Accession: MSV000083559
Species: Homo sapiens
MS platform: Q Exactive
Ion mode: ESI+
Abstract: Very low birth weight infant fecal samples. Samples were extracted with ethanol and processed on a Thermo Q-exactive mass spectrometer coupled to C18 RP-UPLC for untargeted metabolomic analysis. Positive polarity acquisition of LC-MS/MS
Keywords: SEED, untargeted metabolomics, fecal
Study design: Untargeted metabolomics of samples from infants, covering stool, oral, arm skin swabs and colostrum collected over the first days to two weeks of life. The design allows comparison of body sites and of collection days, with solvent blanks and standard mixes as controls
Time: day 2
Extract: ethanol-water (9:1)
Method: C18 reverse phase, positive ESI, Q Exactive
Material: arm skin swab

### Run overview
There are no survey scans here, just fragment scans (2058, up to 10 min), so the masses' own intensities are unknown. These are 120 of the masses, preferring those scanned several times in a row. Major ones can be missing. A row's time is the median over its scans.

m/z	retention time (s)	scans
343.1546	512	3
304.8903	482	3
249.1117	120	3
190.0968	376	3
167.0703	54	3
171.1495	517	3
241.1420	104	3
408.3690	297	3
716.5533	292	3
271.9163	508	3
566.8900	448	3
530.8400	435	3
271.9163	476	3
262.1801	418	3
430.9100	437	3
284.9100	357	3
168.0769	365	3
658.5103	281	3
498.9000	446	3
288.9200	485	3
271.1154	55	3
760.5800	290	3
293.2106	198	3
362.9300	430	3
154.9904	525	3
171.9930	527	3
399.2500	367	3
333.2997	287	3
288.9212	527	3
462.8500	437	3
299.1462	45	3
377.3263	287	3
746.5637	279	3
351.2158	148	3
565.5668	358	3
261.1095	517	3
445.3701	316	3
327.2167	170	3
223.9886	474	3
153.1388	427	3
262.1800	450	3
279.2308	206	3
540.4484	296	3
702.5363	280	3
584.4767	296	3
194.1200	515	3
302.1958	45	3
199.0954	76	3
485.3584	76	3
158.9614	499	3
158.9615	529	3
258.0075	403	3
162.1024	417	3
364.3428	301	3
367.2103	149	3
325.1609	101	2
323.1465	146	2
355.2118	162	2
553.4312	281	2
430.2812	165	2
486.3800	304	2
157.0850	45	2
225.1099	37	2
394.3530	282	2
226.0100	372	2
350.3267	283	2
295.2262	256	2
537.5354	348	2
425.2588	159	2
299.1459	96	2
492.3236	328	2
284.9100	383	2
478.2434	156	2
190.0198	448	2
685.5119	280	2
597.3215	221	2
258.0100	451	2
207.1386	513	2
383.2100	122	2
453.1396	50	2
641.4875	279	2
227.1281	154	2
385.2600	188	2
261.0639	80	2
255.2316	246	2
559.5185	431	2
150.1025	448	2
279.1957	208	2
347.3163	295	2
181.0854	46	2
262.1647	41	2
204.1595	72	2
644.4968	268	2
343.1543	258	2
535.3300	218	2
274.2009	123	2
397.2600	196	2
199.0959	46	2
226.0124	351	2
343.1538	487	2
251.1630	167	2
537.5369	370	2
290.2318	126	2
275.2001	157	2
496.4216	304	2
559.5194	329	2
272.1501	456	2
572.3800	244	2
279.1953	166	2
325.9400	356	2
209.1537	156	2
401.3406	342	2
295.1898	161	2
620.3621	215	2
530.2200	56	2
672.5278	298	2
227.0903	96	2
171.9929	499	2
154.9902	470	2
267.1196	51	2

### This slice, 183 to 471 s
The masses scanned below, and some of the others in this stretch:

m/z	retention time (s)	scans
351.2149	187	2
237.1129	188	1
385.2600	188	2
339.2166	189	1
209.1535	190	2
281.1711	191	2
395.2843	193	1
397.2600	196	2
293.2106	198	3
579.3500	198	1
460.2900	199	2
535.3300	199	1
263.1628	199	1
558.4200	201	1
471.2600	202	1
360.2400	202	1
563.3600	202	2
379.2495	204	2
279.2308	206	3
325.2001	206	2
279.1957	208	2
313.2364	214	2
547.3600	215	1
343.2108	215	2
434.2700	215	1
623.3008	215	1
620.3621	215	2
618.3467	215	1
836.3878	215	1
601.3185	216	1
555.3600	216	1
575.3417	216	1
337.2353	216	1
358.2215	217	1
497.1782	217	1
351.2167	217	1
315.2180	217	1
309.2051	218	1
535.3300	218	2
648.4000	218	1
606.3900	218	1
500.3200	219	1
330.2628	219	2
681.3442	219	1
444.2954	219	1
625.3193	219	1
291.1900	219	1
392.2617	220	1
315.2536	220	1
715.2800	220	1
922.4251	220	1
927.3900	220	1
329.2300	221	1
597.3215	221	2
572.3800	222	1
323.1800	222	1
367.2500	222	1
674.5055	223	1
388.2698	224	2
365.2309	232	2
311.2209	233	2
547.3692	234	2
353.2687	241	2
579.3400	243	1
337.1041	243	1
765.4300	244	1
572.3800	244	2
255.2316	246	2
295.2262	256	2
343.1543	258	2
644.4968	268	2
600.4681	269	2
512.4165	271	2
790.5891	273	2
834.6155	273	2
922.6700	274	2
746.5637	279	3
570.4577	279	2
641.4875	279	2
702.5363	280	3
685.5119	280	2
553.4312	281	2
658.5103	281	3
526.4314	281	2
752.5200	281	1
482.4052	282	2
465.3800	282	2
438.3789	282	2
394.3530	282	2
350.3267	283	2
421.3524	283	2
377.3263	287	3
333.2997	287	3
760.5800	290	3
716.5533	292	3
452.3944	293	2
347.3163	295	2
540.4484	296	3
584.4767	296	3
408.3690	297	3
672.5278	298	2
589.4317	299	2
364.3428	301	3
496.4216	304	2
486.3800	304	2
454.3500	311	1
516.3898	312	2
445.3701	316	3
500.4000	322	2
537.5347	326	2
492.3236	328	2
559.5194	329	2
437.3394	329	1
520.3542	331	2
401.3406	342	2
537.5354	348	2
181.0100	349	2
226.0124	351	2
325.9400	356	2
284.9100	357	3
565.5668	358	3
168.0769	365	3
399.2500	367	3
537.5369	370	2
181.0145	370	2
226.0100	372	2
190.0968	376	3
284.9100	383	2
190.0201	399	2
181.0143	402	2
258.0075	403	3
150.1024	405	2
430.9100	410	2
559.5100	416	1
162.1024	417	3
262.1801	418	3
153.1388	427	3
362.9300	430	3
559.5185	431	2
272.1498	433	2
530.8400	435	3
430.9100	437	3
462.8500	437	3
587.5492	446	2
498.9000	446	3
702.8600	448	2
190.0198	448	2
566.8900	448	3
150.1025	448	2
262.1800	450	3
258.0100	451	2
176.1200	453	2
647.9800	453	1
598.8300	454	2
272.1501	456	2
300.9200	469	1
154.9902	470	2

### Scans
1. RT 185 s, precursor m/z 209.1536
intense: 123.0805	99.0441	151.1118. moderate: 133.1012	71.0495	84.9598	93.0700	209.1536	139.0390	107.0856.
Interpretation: Likely formula C13H20O2 ([M+H]+, ion C13H21O2+).
Fragment ions: 71.0495 C4H7O+ loss of C9H14O; 93.0700 C7H9+ loss of C6H12O2; 99.0441 C5H7O2+ loss of C8H14; 107.0856 C8H11+ loss of C5H10O2; 133.1012 C10H13+ loss of C3H8O2; 151.1118 C10H15O+ loss of C3H6O; 209.1536 precursor
Ranked candidates for C13H20O2 [M+H]+: 11% CC(=O)C=CC12OC1(C)CCCC2(C)C; 9% 3,5,5-trimethyl-4-(3-oxobutyl)cyclohex-2-en-1-one, CC(=O)CCC1C(C)=CC(=O)CC1(C)C; 80% none of these

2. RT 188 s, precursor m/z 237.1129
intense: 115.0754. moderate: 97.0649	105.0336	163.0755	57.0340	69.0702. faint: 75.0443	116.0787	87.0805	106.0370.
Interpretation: Likely formula C13H16O4 ([M+H]+, ion C13H17O4+).
Fragment ions: 57.0340 C3H5O+ loss of C10H12O3; 69.0702 C5H9+ loss of C8H8O4; 75.0443 C3H7O2+ loss of C10H10O2; 87.0805 C5H11O+ loss of C8H6O3; 97.0649 C6H9O+ loss of C7H8O3; 105.0336 C7H5O+ loss of C6H12O3; 115.0754 C6H11O2+ loss of C7H6O2; 163.0755 C10H11O2+ loss of C3H6O2

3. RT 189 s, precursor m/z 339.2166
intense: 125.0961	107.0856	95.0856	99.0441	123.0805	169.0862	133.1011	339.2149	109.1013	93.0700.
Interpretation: The ion is C19H31O5+.
Fragment ions: 93.0700 C7H9+; 95.0856 C7H11+; 99.0441 C5H7O2+; 107.0856 C8H11+; 109.1013 C8H13+; 133.1011 C10H13+; 169.0862 C9H13O3+ loss of C10H18O2; 339.2149 precursor

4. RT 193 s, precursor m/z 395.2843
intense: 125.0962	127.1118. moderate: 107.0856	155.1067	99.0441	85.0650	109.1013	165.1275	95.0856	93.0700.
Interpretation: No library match. No formula scored well. Fragments with one fitting formula: 109.1013 C8H13+, 107.0856 C8H11+, 95.0856 C7H11+, 93.0700 C7H9+.

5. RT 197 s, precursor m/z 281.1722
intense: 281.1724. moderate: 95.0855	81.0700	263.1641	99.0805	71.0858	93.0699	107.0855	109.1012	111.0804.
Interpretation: Likely formula C14H26O4 ([M+Na]+, ion C14H26NaO4+). This scan alone may not settle the call.
Fragment ions: 71.0858 C5H11+; 81.0700 C6H9+; 93.0699 C7H9+; 95.0855 C7H11+ loss of C7H15NaO4; 99.0805 C6H11O+ loss of C8H15NaO3; 107.0855 C8H11+; 109.1012 C8H13+ loss of C6H13NaO4; 111.0804 C7H11O+ loss of C7H15NaO3; 281.1724 precursor
Ranked candidates for C14H26O4 [M+Na]+: 14% Tetradecanedioic acid, O=C(O)CCCCCCCCCCCCC(=O)O; 86% none of these

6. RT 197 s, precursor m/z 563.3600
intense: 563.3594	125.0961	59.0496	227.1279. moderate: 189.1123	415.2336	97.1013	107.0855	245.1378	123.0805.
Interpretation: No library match. Formula candidates: C32H51O8+ 0.23. Fragments with one fitting formula: 107.0855 C8H11+, 97.1013 C7H13+, 59.0496 C3H7O+.

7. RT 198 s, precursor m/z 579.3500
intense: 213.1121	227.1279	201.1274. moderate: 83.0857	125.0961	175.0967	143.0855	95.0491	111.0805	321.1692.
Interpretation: Tentative composition C32H51O9+. This scan alone may not settle the call.
Fragment ions: 83.0857 C6H11+; 95.0491 C6H7O+; 111.0805 C7H11O+; 143.0855 C11H11+; 175.0967 C8H15O4+; 201.1274 C14H17O+; 213.1121 C11H17O4+; 227.1279 C12H19O4+; 321.1692 C18H25O5+

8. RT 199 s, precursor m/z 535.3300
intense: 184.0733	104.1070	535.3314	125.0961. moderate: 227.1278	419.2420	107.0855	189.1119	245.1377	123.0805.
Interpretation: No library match. No formula scored well. Fragments with one fitting formula: 107.0855 C8H11+, 104.1070 C5H14NO+. Often a marker: 104.1070 (choline); isomers are possible.

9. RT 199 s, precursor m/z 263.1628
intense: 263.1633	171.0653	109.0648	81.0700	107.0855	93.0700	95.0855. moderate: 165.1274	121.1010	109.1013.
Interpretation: The ion is C16H23O3+.
Fragment ions: 81.0700 C6H9+ loss of C10H14O3; 93.0700 C7H9+ loss of C9H14O3; 95.0855 C7H11+ loss of C9H12O3; 107.0855 C8H11+ loss of C8H12O3; 109.0648 C7H9O+ loss of C9H14O2; 109.1013 C8H13+ loss of C8H10O3; 165.1274 C11H17O+ loss of C5H6O2; 263.1633 precursor

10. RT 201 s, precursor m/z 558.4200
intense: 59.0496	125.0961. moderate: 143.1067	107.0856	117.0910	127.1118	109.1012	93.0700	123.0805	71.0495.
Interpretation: Likely PPG (9), CC(O)COC(C)COC(C)COC(C)COC(C)COC(C)COC(C)COC(C)COC(C)CO (C27H56O10, [M+NH4]+).
Fragment ions: 59.0496 C3H7O+; 71.0495 C4H7O+; 93.0700 C7H9+; 107.0856 C8H11+; 109.1012 C8H13+; 117.0910 C6H13O2+; 127.1118 C8H15O+; 143.1067 C8H15O2+
Ranked candidates for C27H56O10 [M+NH4]+: 87% PPG (9), CC(O)COC(C)COC(C)COC(C)COC(C)COC(C)COC(C)COC(C)COC(C)CO; 13% none of these

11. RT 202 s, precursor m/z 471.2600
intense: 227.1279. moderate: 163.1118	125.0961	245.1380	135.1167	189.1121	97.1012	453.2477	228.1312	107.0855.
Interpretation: Likely formula C24H38O9 ([M+H]+, ion C24H39O9+).
Fragment ions: 97.1012 C7H13+; 107.0855 C8H11+; 135.1167 C10H15+; 163.1118 C11H15O+; 189.1121 C9H17O4+; 227.1279 C12H19O4+; 245.1380 C12H21O5+; 453.2477 C24H37O8+ loss of H2O

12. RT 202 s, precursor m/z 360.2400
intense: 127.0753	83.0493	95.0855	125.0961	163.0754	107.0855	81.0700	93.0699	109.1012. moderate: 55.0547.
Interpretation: Likely formula C18H30O6 ([M+NH4]+, ion C18H34NO6+). This scan alone may not settle the call.
Fragment ions: 55.0547 C4H7+; 81.0700 C6H9+; 83.0493 C5H7O+; 93.0699 C7H9+; 95.0855 C7H11+; 107.0855 C8H11+; 109.1012 C8H13+; 127.0753 C7H11O2+; 163.0754 C10H11O2+

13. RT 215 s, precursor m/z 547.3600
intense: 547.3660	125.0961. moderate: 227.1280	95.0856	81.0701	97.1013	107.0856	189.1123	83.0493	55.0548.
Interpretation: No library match. Formula candidates: C32H51O7+ 0.19; C27H51N2O9+ 0.10. Fragments with one fitting formula: 107.0856 C8H11+, 97.1013 C7H13+, 95.0856 C7H11+, 81.0701 C6H9+, 55.0548 C4H7+.

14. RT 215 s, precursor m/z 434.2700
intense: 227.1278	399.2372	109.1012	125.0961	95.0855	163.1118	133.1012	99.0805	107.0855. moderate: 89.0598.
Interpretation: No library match. No formula scored well. Fragments with one fitting formula: 133.1012 C10H13+, 109.1012 C8H13+, 107.0855 C8H11+, 95.0855 C7H11+, 89.0598 C4H9O2+. Often a marker: 89.0598 (polyethylene glycol unit); isomers are possible.

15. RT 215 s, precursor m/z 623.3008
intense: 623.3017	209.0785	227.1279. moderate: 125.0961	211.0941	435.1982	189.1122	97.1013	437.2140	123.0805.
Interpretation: Tentative composition C30H48NaO12+.
Fragment ions: 97.1013 C7H13+; 189.1122 C9H17O4+; 209.0785 C9H14NaO4+; 211.0941 C9H16NaO4+; 227.1279 C12H19O4+; 435.1982 C21H32NaO8+ loss of C9H16O4; 437.2140 C21H34NaO8+ loss of C9H14O4; 623.3017 precursor

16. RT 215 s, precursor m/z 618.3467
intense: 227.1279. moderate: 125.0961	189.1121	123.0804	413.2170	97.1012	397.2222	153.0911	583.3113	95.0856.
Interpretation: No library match. Formula candidates: C30H52NO12+ 0.24. Mass differences fit H2O + NH3 to 583.3113. Fragments with one fitting formula: 97.1012 C7H13+, 95.0856 C7H11+.

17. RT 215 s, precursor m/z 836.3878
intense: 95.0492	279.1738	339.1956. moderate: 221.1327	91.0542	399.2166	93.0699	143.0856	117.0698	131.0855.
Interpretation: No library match. No formula scored well. Fragments with one fitting formula: 143.0856 C11H11+, 131.0855 C10H11+, 117.0698 C9H9+, 93.0699 C7H9+, 91.0542 C7H7+. Often a marker: 91.0542 (benzyl or tropylium); isomers are possible.

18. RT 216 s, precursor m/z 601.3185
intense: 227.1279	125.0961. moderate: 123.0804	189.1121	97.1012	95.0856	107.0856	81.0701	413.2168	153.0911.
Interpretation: Likely formula C30H48O12 ([M+H]+, ion C30H49O12+). This scan alone may not settle the call.
Fragment ions: 81.0701 C6H9+; 95.0856 C7H11+; 97.1012 C7H13+; 107.0856 C8H11+; 153.0911 C9H13O2+; 189.1121 C9H17O4+; 227.1279 C12H19O4+; 413.2168 C21H33O8+ loss of C9H16O4

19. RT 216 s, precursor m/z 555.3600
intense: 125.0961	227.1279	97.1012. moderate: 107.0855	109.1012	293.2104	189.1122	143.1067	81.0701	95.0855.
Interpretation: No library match. No formula scored well. Fragments with one fitting formula: 109.1012 C8H13+, 107.0855 C8H11+, 97.1012 C7H13+, 95.0855 C7H11+, 81.0701 C6H9+.

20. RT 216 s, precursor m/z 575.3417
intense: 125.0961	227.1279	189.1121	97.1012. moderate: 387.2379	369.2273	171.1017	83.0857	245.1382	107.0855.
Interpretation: Tentative composition C29H51O11+.
Fragment ions: 83.0857 C6H11+; 97.1012 C7H13+; 107.0855 C8H11+; 171.1017 C9H15O3+; 189.1121 C9H17O4+; 227.1279 C12H19O4+; 245.1382 C12H21O5+; 369.2273 C20H33O6+; 387.2379 C20H35O7+ loss of C9H16O4

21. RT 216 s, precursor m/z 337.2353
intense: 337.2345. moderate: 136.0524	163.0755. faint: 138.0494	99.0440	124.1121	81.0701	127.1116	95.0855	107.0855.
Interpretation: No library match. No formula scored well. Fragments with one fitting formula: 124.1121 C8H14N+, 107.0855 C8H11+, 95.0855 C7H11+, 81.0701 C6H9+.

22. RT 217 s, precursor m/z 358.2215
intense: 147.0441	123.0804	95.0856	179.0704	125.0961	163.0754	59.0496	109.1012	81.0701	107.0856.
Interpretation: Tentative composition C18H32NO6+.
Fragment ions: 59.0496 C3H7O+; 81.0701 C6H9+; 95.0856 C7H11+; 107.0856 C8H11+; 109.1012 C8H13+; 147.0441 C9H7O2+; 163.0754 C10H11O2+; 179.0704 C10H11O3+

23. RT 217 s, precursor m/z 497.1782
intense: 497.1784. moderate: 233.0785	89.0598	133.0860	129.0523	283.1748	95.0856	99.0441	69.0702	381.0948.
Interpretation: Likely formula C25H30O9 ([M+Na]+, ion C25H30NaO9+). This scan alone may not settle the call.
Fragment ions: 69.0702 C5H9+; 89.0598 C4H9O2+; 95.0856 C7H11+; 99.0441 C5H7O2+; 129.0523 C4H10NaO3+; 133.0860 C6H13O3+; 233.0785 C11H14NaO4+; 381.0948 C19H18NaO7+ loss of C6H12O2; 497.1784 precursor

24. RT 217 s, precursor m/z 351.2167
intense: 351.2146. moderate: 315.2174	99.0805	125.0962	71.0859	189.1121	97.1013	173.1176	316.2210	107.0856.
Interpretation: The ion is C20H31O5+. This scan alone may not settle the call.
Fragment ions: 71.0859 C5H11+; 97.1013 C7H13+; 99.0805 C6H11O+; 107.0856 C8H11+; 173.1176 C9H17O3+ loss of C11H14O2; 189.1121 C9H17O4+ loss of C11H14O; 351.2146 precursor

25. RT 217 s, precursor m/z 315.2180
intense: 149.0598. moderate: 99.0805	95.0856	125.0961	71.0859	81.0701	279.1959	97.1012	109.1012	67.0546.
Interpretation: Likely formula C17H30O5 ([M+H]+, ion C17H31O5+).
Fragment ions: 67.0546 C5H7+; 71.0859 C5H11+; 81.0701 C6H9+; 95.0856 C7H11+; 97.1012 C7H13+; 99.0805 C6H11O+; 109.1012 C8H13+; 149.0598 C9H9O2+; 279.1959 C17H27O3+ loss of 2 H2O

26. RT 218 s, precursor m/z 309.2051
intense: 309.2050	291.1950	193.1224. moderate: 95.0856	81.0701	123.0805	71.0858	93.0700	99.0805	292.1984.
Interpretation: A weak lead: FA 18:4;O2, C18H28O4, [M+H]+.
Fragment ions: 71.0858 C5H11+; 81.0701 C6H9+; 93.0700 C7H9+; 95.0856 C7H11+; 99.0805 C6H11O+; 193.1224 C12H17O2+ loss of C6H12O2; 291.1950 C18H27O3+ loss of H2O; 309.2050 precursor

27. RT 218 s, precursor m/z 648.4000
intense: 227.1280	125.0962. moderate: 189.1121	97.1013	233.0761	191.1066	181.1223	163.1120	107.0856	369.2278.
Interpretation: Likely formula C32H54O12 ([M+NH4]+, ion C32H58NO12+). This scan alone may not settle the call.
Fragment ions: 97.1013 C7H13+; 107.0856 C8H11+; 163.1120 C11H15O+; 181.1223 C11H17O2+; 189.1121 C9H17O4+; 191.1066 C12H15O2+; 227.1280 C12H19O4+; 369.2278 C20H33O6+

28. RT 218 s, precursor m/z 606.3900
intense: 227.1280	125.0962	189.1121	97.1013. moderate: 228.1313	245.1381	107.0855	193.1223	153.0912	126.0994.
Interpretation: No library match. No formula scored well. Fragments with one fitting formula: 107.0855 C8H11+, 97.1013 C7H13+.

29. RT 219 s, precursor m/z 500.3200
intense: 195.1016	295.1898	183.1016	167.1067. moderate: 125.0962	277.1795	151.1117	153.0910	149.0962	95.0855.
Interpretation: Likely formula C26H42O8 ([M+NH4]+, ion C26H46NO8+). This scan alone may not settle the call.
Fragment ions: 95.0855 C7H11+; 149.0962 C10H13O+; 151.1117 C10H15O+; 153.0910 C9H13O2+; 167.1067 C10H15O2+; 183.1016 C10H15O3+; 195.1016 C11H15O3+; 277.1795 C17H25O3+; 295.1898 C17H27O4+

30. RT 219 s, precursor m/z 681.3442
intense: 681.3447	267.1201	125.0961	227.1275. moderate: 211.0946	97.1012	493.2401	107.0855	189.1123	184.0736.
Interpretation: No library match. Formula candidates: C33H54NaO13+ 0.11. Fragments with one fitting formula: 107.0855 C8H11+, 97.1012 C7H13+.

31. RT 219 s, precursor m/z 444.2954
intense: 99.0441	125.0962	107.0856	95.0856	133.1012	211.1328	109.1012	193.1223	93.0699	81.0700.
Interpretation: Likely formula C23H38O7 ([M+NH4]+, ion C23H42NO7+).
Fragment ions: 81.0700 C6H9+; 93.0699 C7H9+; 95.0856 C7H11+; 99.0441 C5H7O2+; 107.0856 C8H11+; 109.1012 C8H13+; 133.1012 C10H13+; 193.1223 C12H17O2+; 211.1328 C12H19O3+

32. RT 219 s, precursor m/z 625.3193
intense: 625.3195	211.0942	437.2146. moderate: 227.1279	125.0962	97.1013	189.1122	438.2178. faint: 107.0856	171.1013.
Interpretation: Tentative composition C30H50NaO12+.
Fragment ions: 97.1013 C7H13+; 107.0856 C8H11+; 171.1013 C9H15O3+; 189.1122 C9H17O4+; 211.0942 C9H16NaO4+; 227.1279 C12H19O4+; 625.3195 precursor

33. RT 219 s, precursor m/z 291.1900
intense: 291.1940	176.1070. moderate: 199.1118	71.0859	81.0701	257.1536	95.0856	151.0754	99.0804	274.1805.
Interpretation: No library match. No formula scored well. Fragments with one fitting formula: 95.0856 C7H11+, 81.0701 C6H9+, 71.0859 C5H11+.

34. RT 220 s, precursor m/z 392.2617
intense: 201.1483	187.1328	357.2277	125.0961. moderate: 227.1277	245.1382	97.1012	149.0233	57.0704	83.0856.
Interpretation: Tentative composition C19H38NO7+.
Fragment ions: 57.0704 C4H9+; 83.0856 C6H11+; 97.1012 C7H13+; 149.0233 C8H5O3+; 187.1328 C10H19O3+; 201.1483 C11H21O3+ loss of C8H17NO4; 245.1382 C12H21O5+ loss of C7H17NO2; 357.2277 C19H33O6+ loss of H2O + NH3

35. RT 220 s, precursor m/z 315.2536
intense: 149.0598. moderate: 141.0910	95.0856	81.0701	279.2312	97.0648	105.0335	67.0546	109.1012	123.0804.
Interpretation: Level 3: C18H34O4 | [M+H]+ | FA 18:1;O2 or isomer. Only the carbons, unsaturation and extra oxygens of the chain are known.
Fragment ions: 67.0546 C5H7+; 81.0701 C6H9+; 95.0856 C7H11+; 105.0335 C7H5O+; 109.1012 C8H13+; 279.2312 C18H31O2+ loss of 2 H2O

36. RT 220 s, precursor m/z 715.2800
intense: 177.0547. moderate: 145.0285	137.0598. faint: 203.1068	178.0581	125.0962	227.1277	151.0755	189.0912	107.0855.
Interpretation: Likely formula C40H42O12 ([M+H]+, ion C40H43O12+).
Fragment ions: 107.0855 C8H11+; 137.0598 C8H9O2+; 145.0285 C9H5O2+; 151.0755 C9H11O2+; 177.0547 C10H9O3+; 189.0912 C12H13O2+; 203.1068 C13H15O2+; 227.1277 C12H19O4+

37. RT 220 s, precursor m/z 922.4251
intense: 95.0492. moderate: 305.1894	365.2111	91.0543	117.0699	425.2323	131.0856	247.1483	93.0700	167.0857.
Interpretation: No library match. No formula scored well. Fragments with one fitting formula: 131.0856 C10H11+, 117.0699 C9H9+, 93.0700 C7H9+, 91.0543 C7H7+. Often a marker: 91.0543 (benzyl or tropylium); isomers are possible.

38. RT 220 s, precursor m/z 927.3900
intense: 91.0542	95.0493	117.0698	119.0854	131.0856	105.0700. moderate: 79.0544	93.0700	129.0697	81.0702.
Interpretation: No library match. No formula scored well. Fragments with one fitting formula: 131.0856 C10H11+, 129.0697 C10H9+, 119.0854 C9H11+, 117.0698 C9H9+, 105.0700 C8H9+, 93.0700 C7H9+, 91.0542 C7H7+, 81.0702 C6H9+, 79.0544 C6H7+. Often a marker: 91.0542 (benzyl or tropylium); isomers are possible.

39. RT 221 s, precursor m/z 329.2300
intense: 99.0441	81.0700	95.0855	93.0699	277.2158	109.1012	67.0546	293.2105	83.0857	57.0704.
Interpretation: Likely formula C18H32O5 ([M+H]+, ion C18H33O5+).
Fragment ions: 57.0704 C4H9+; 67.0546 C5H7+; 81.0700 C6H9+; 83.0857 C6H11+; 93.0699 C7H9+; 95.0855 C7H11+; 99.0441 C5H7O2+; 109.1012 C8H13+; 293.2105 C18H29O3+ loss of 2 H2O

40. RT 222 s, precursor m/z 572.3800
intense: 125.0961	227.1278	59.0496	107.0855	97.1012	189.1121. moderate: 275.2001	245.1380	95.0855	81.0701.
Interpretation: Likely formula C30H50O9 ([M+NH4]+, ion C30H54NO9+). This scan alone may not settle the call.
Fragment ions: 59.0496 C3H7O+; 81.0701 C6H9+; 95.0855 C7H11+; 97.1012 C7H13+; 107.0855 C8H11+; 189.1121 C9H17O4+; 227.1278 C12H19O4+; 245.1380 C12H21O5+; 275.2001 C18H27O2+

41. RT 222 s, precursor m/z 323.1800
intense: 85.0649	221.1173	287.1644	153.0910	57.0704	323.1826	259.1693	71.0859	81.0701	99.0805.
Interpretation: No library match. No formula scored well. Fragments with one fitting formula: 81.0701 C6H9+, 71.0859 C5H11+, 57.0704 C4H9+.

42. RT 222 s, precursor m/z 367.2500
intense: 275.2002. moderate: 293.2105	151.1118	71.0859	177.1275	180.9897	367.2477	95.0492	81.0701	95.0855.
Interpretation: Likely formula C21H34O5 ([M+H]+, ion C21H35O5+).
Fragment ions: 71.0859 C5H11+; 81.0701 C6H9+; 95.0492 C6H7O+; 95.0855 C7H11+; 151.1118 C10H15O+; 177.1275 C12H17O+ loss of C9H18O4; 275.2002 C18H27O2+ loss of C3H8O3; 293.2105 C18H29O3+ loss of C3H6O2; 367.2477 precursor

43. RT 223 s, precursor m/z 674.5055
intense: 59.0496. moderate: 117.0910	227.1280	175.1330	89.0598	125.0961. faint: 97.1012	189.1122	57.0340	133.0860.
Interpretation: Likely PPG (11), CC(O)COC(C)COC(C)COC(C)COC(C)COC(C)COC(C)COC(C)COC(C)COC(C)COC(C)CO (C33H68O12, [M+NH4]+).
Fragment ions: 57.0340 C3H5O+; 59.0496 C3H7O+; 89.0598 C4H9O2+ (*COC(C)CO); 97.1012 C7H13+; 117.0910 C6H13O2+; 133.0860 C6H13O3+; 175.1330 C9H19O3+; 189.1122 C9H17O4+; 227.1280 C12H19O4+
Ranked candidates for C33H68O12 [M+NH4]+: 88% PPG (11), CC(O)COC(C)COC(C)COC(C)COC(C)COC(C)COC(C)COC(C)COC(C)COC(C)COC(C)CO; 12% none of these

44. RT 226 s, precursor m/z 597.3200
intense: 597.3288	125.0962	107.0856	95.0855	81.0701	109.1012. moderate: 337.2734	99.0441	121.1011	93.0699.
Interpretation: Tentative composition C29H50NaO11+. This scan alone may not settle the call.
Fragment ions: 81.0701 C6H9+; 93.0699 C7H9+; 95.0855 C7H11+; 99.0441 C5H7O2+; 107.0856 C8H11+; 109.1012 C8H13+; 597.3288 precursor

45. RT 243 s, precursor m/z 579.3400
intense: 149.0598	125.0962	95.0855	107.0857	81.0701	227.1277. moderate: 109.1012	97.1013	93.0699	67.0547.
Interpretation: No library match. Formula candidates: C28H51O12+ 0.11. Fragments with one fitting formula: 109.1012 C8H13+, 107.0857 C8H11+, 97.1013 C7H13+, 95.0855 C7H11+, 93.0699 C7H9+, 81.0701 C6H9+, 67.0547 C5H7+.

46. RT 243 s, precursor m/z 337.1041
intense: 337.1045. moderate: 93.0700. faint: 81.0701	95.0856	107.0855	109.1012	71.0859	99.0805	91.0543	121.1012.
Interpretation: Likely formula C18H18O5 ([M+Na]+, ion C18H18NaO5+).
Fragment ions: 71.0859 C5H11+; 81.0701 C6H9+; 91.0543 C7H7+; 93.0700 C7H9+; 95.0856 C7H11+; 99.0805 C6H11O+; 107.0855 C8H11+; 109.1012 C8H13+; 337.1045 precursor

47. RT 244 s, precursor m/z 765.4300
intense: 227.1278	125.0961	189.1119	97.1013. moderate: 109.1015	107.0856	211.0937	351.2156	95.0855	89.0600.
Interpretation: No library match. No formula scored well. Fragments with one fitting formula: 109.1015 C8H13+, 107.0856 C8H11+, 97.1013 C7H13+, 95.0855 C7H11+, 89.0600 C4H9O2+. Often a marker: 89.0600 (polyethylene glycol unit); isomers are possible.

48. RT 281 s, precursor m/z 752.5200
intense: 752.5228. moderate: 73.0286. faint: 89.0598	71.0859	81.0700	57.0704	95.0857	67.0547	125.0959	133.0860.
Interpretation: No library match. No formula scored well. Fragments with one fitting formula: 95.0857 C7H11+, 89.0598 C4H9O2+, 81.0700 C6H9+, 73.0286 C3H5O2+, 71.0859 C5H11+, 67.0547 C5H7+, 57.0704 C4H9+. Often a marker: 89.0598 (polyethylene glycol unit); isomers are possible.

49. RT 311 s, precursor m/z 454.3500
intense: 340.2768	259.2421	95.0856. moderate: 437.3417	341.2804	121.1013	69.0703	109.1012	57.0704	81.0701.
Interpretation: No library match. No formula scored well. Fragments with one fitting formula: 109.1012 C8H13+, 95.0856 C7H11+, 81.0701 C6H9+, 69.0703 C5H9+, 57.0704 C4H9+.

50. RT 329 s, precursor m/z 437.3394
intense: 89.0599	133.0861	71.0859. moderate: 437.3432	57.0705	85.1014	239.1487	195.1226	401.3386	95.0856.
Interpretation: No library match. No formula scored well. Fragments with one fitting formula: 95.0856 C7H11+, 89.0599 C4H9O2+, 85.1014 C6H13+, 71.0859 C5H11+, 57.0705 C4H9+. Often a marker: 89.0599 (polyethylene glycol unit); isomers are possible.

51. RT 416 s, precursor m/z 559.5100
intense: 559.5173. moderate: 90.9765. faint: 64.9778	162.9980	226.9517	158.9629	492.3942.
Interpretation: Reads as inorganic or metal-containing ion.

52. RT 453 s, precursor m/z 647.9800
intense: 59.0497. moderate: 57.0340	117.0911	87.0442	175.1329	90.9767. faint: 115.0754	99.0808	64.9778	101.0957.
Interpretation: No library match. No formula scored well. Fragments with one fitting formula: 87.0442 C4H7O2+, 59.0497 C3H7O+, 57.0340 C3H5O+.

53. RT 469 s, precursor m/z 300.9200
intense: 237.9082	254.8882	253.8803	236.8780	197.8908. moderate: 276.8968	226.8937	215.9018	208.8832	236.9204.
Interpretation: Reads as inorganic or metal-containing ion.

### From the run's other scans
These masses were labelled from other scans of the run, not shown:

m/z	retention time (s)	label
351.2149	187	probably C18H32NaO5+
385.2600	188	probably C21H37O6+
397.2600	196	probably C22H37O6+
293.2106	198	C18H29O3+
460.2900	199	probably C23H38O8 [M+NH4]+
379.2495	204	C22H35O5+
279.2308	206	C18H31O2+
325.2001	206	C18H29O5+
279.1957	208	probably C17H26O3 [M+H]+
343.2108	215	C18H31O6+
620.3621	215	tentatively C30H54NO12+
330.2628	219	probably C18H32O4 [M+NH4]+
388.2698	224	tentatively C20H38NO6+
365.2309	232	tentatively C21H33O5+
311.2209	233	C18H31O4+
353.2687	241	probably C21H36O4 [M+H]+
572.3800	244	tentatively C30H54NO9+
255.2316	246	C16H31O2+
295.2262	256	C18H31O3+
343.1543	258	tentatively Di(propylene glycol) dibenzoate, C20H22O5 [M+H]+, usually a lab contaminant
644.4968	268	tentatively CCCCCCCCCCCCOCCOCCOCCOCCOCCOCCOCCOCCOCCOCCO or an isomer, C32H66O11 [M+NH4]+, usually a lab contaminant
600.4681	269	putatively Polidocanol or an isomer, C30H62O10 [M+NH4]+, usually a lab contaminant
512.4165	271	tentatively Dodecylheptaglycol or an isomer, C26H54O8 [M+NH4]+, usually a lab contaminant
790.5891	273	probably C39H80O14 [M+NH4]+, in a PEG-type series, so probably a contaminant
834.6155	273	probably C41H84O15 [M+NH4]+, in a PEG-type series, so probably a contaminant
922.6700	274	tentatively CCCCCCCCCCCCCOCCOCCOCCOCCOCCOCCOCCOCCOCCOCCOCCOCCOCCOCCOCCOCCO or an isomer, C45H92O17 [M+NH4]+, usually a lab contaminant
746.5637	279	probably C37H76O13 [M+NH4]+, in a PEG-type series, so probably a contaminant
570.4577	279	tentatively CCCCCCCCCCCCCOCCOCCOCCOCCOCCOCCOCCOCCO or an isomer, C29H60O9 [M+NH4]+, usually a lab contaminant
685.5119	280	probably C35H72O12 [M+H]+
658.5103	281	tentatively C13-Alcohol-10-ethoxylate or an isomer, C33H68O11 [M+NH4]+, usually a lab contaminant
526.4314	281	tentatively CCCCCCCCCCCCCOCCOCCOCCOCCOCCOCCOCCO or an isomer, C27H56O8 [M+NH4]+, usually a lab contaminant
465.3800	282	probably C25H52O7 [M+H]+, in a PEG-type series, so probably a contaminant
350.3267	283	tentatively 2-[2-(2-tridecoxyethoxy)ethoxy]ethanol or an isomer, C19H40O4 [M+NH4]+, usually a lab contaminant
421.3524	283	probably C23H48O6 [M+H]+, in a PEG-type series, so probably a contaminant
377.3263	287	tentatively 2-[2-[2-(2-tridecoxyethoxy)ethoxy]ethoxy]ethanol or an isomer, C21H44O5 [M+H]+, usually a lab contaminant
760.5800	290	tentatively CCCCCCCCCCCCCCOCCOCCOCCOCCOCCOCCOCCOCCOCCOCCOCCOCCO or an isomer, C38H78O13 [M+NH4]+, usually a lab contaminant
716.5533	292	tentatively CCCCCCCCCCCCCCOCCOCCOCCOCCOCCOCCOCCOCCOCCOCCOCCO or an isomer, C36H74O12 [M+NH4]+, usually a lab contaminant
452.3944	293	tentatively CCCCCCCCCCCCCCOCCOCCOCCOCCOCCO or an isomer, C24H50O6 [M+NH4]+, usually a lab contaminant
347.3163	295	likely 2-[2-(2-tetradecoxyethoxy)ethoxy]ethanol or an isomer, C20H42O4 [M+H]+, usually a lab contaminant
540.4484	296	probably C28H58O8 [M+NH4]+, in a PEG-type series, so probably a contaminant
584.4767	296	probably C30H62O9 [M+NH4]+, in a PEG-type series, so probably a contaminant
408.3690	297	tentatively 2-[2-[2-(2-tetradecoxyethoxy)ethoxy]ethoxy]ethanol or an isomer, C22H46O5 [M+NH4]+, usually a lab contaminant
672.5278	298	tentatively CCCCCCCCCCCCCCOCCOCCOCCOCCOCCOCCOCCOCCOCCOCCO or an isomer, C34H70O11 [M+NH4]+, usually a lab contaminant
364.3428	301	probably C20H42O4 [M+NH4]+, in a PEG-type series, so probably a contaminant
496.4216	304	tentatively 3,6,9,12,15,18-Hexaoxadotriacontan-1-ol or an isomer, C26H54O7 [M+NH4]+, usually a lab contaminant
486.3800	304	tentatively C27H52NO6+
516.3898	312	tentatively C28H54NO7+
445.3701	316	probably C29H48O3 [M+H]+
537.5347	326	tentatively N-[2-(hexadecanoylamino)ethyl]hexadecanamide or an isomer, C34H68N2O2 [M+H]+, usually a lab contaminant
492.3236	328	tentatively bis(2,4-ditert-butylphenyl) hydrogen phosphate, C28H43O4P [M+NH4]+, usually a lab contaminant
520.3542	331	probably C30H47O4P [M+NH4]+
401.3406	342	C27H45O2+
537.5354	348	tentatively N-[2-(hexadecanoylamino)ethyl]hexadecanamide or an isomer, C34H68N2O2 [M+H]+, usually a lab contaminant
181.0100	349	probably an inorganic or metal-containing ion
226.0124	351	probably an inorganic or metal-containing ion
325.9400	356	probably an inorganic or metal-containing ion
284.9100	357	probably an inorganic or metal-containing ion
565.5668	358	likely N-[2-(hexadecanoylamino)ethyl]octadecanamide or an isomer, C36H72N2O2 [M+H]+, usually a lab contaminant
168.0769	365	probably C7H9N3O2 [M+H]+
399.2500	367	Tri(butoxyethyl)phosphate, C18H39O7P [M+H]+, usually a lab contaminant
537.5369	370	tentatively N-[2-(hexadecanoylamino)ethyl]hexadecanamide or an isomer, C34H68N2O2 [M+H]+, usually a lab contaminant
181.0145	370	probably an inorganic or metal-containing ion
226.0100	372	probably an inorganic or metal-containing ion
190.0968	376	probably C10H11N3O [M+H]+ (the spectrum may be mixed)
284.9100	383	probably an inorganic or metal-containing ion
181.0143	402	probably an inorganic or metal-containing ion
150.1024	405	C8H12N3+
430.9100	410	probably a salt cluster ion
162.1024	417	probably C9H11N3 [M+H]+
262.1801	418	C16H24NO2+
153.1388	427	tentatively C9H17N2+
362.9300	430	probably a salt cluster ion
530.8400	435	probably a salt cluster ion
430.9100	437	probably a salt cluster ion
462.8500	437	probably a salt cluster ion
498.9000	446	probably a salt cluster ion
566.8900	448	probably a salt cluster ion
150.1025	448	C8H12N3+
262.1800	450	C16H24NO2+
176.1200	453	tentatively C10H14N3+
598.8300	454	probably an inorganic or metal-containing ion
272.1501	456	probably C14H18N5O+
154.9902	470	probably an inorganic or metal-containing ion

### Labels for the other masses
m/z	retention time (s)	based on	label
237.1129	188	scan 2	probably C13H16O4 [M+H]+
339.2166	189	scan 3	C19H31O5+
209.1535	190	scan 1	probably C13H20O2 [M+H]+
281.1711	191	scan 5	probably C14H26O4 [M+Na]+
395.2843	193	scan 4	unknown
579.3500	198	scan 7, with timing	tentatively C32H51O9+, though it may just be [M+K]+ of the molecule that gives 558.4200 (likely PPG (9)), usually a lab contaminant
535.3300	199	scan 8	unknown
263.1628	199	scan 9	C16H23O3+
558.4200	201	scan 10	likely PPG (9), C27H56O10 [M+NH4]+, usually a lab contaminant
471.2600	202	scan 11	probably C24H38O9 [M+H]+
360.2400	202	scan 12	probably C18H30O6 [M+NH4]+
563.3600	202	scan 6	unknown
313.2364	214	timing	probably [M+H]+ of the molecule that gives 330.2628 (C18H32O4)
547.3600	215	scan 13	unknown
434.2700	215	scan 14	unknown
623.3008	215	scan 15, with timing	probably [M+Na]+ of the molecule that gives 601.3185 (C30H48O12)
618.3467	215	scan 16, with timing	probably [M+NH4]+ of the molecule that gives 601.3185 (C30H48O12)
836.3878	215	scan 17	unknown
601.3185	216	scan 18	probably C30H48O12 [M+H]+
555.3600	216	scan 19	unknown
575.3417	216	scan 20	tentatively C29H51O11+
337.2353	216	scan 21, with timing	probably [M+Na]+ of the molecule that gives 315.2536 (tentatively FA 18:1;O2 or an isomer)
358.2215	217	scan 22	tentatively C18H32NO6+
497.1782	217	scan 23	probably C25H30O9 [M+Na]+
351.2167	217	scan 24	probably C20H31O5+
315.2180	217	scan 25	probably C17H30O5 [M+H]+
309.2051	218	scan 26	tentatively FA 18:4;O2, C18H28O4 [M+H]+
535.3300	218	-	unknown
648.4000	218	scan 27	probably C32H54O12 [M+NH4]+
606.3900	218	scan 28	unknown
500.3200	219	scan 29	probably C26H42O8 [M+NH4]+
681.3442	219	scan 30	unknown
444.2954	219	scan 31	probably C23H38O7 [M+NH4]+
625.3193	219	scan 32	tentatively C30H50NaO12+
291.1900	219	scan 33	unknown
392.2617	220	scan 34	tentatively C19H38NO7+
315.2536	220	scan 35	tentatively FA 18:1;O2 or an isomer, C18H34O4 [M+H]+
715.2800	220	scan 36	probably C40H42O12 [M+H]+
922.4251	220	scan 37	unknown
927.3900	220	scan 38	unknown
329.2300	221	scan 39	probably C18H32O5 [M+H]+
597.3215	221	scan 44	tentatively C29H50NaO11+
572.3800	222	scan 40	probably C30H50O9 [M+NH4]+
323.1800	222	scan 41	unknown
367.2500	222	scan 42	probably C21H34O5 [M+H]+
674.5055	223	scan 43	likely PPG (11), C33H68O12 [M+NH4]+, usually a lab contaminant
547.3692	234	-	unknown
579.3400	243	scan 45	unknown
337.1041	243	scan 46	probably C18H18O5 [M+Na]+
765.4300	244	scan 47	unknown
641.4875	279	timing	probably [M+H]+ of the molecule that gives 658.5103 (tentatively C13-Alcohol-10-ethoxylate or an isomer), usually a lab contaminant
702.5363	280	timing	probably [M+NH4]+ of the molecule that gives 685.5119 (C35H72O12)
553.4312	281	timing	probably [M+H]+ of the molecule that gives 570.4577 (tentatively CCCCCCCCCCCCCOCCOCCOCCOCCOCCOCCOCCOCCO or an isomer), usually a lab contaminant
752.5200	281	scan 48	unknown
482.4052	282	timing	probably [M+NH4]+ of the molecule that gives 465.3800 (C25H52O7), in a PEG-type series, so probably a contaminant
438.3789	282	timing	probably [M+NH4]+ of the molecule that gives 421.3524 (C23H48O6), in a PEG-type series, so probably a contaminant
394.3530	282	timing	probably [M+NH4]+ of the molecule that gives 377.3263 (C21H44O5), usually a lab contaminant
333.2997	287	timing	probably [M+H]+ of the molecule that gives 350.3267 (tentatively 2-[2-(2-tridecoxyethoxy)ethoxy]ethanol or an isomer), usually a lab contaminant
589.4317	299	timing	probably [M+Na]+ of the molecule that gives 584.4767 (C30H62O9), in a PEG-type series, so probably a contaminant
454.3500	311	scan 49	unknown
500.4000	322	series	likely an ethoxylated polymer, one of a series with steps of C2H4O
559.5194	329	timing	probably [M+Na]+ of the molecule that gives 537.5347 (tentatively N-[2-(hexadecanoylamino)ethyl]hexadecanamide or an isomer), usually a lab contaminant
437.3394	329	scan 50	unknown
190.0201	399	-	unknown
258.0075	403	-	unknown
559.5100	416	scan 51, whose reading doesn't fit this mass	unknown
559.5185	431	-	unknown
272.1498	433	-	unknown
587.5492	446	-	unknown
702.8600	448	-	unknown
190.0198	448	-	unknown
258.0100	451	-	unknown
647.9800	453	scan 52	unknown
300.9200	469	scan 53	probably an inorganic or metal-containing ion

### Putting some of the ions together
- At 216 s, 3 masses probably come from one molecule, C30H48O12: 601.3185 [M+H]+, 623.3008 [M+Na]+ and 618.3467 [M+NH4]+.
- At 219 s, 2 masses probably come from one molecule, C18H32O4: 330.2628 [M+NH4]+ and 313.2364 [M+H]+.
- At 220 s, 2 masses probably come from one molecule, tentatively FA 18:1;O2 or an isomer (C18H34O4): 315.2536 [M+H]+ and 337.2353 [M+Na]+.
- At 279 s, 2 masses probably come from one molecule, tentatively CCCCCCCCCCCCCOCCOCCOCCOCCOCCOCCOCCOCCO or an isomer (C29H60O9), usually a lab contaminant: 570.4577 [M+NH4]+ and 553.4312 [M+H]+.
- At 280 s, 2 masses probably come from one molecule, C35H72O12: 685.5119 [M+H]+ and 702.5363 [M+NH4]+.
- At 281 s, 2 masses probably come from one molecule, tentatively C13-Alcohol-10-ethoxylate or an isomer (C33H68O11), usually a lab contaminant: 658.5103 [M+NH4]+ and 641.4875 [M+H]+.
- At 282 s, 2 masses probably come from one molecule, C25H52O7, in a PEG-type series, so probably a contaminant: 465.3800 [M+H]+ and 482.4052 [M+NH4]+.
- At 283 s, 2 masses probably come from one molecule, tentatively 2-[2-(2-tridecoxyethoxy)ethoxy]ethanol or an isomer (C19H40O4), usually a lab contaminant: 350.3267 [M+NH4]+ and 333.2997 [M+H]+.
- At 283 s, 2 masses probably come from one molecule, C23H48O6, in a PEG-type series, so probably a contaminant: 421.3524 [M+H]+ and 438.3789 [M+NH4]+.
- At 287 s, 2 masses probably come from one molecule, tentatively 2-[2-[2-(2-tridecoxyethoxy)ethoxy]ethoxy]ethanol or an isomer (C21H44O5), usually a lab contaminant: 377.3263 [M+H]+ and 394.3530 [M+NH4]+.
- At 296 s, 2 masses probably come from one molecule, C30H62O9, in a PEG-type series, so probably a contaminant: 584.4767 [M+NH4]+ and 589.4317 [M+Na]+.
- At 326 s, 2 masses probably come from one molecule, tentatively N-[2-(hexadecanoylamino)ethyl]hexadecanamide or an isomer (C34H68N2O2), usually a lab contaminant: 537.5347 [M+H]+ and 559.5194 [M+Na]+.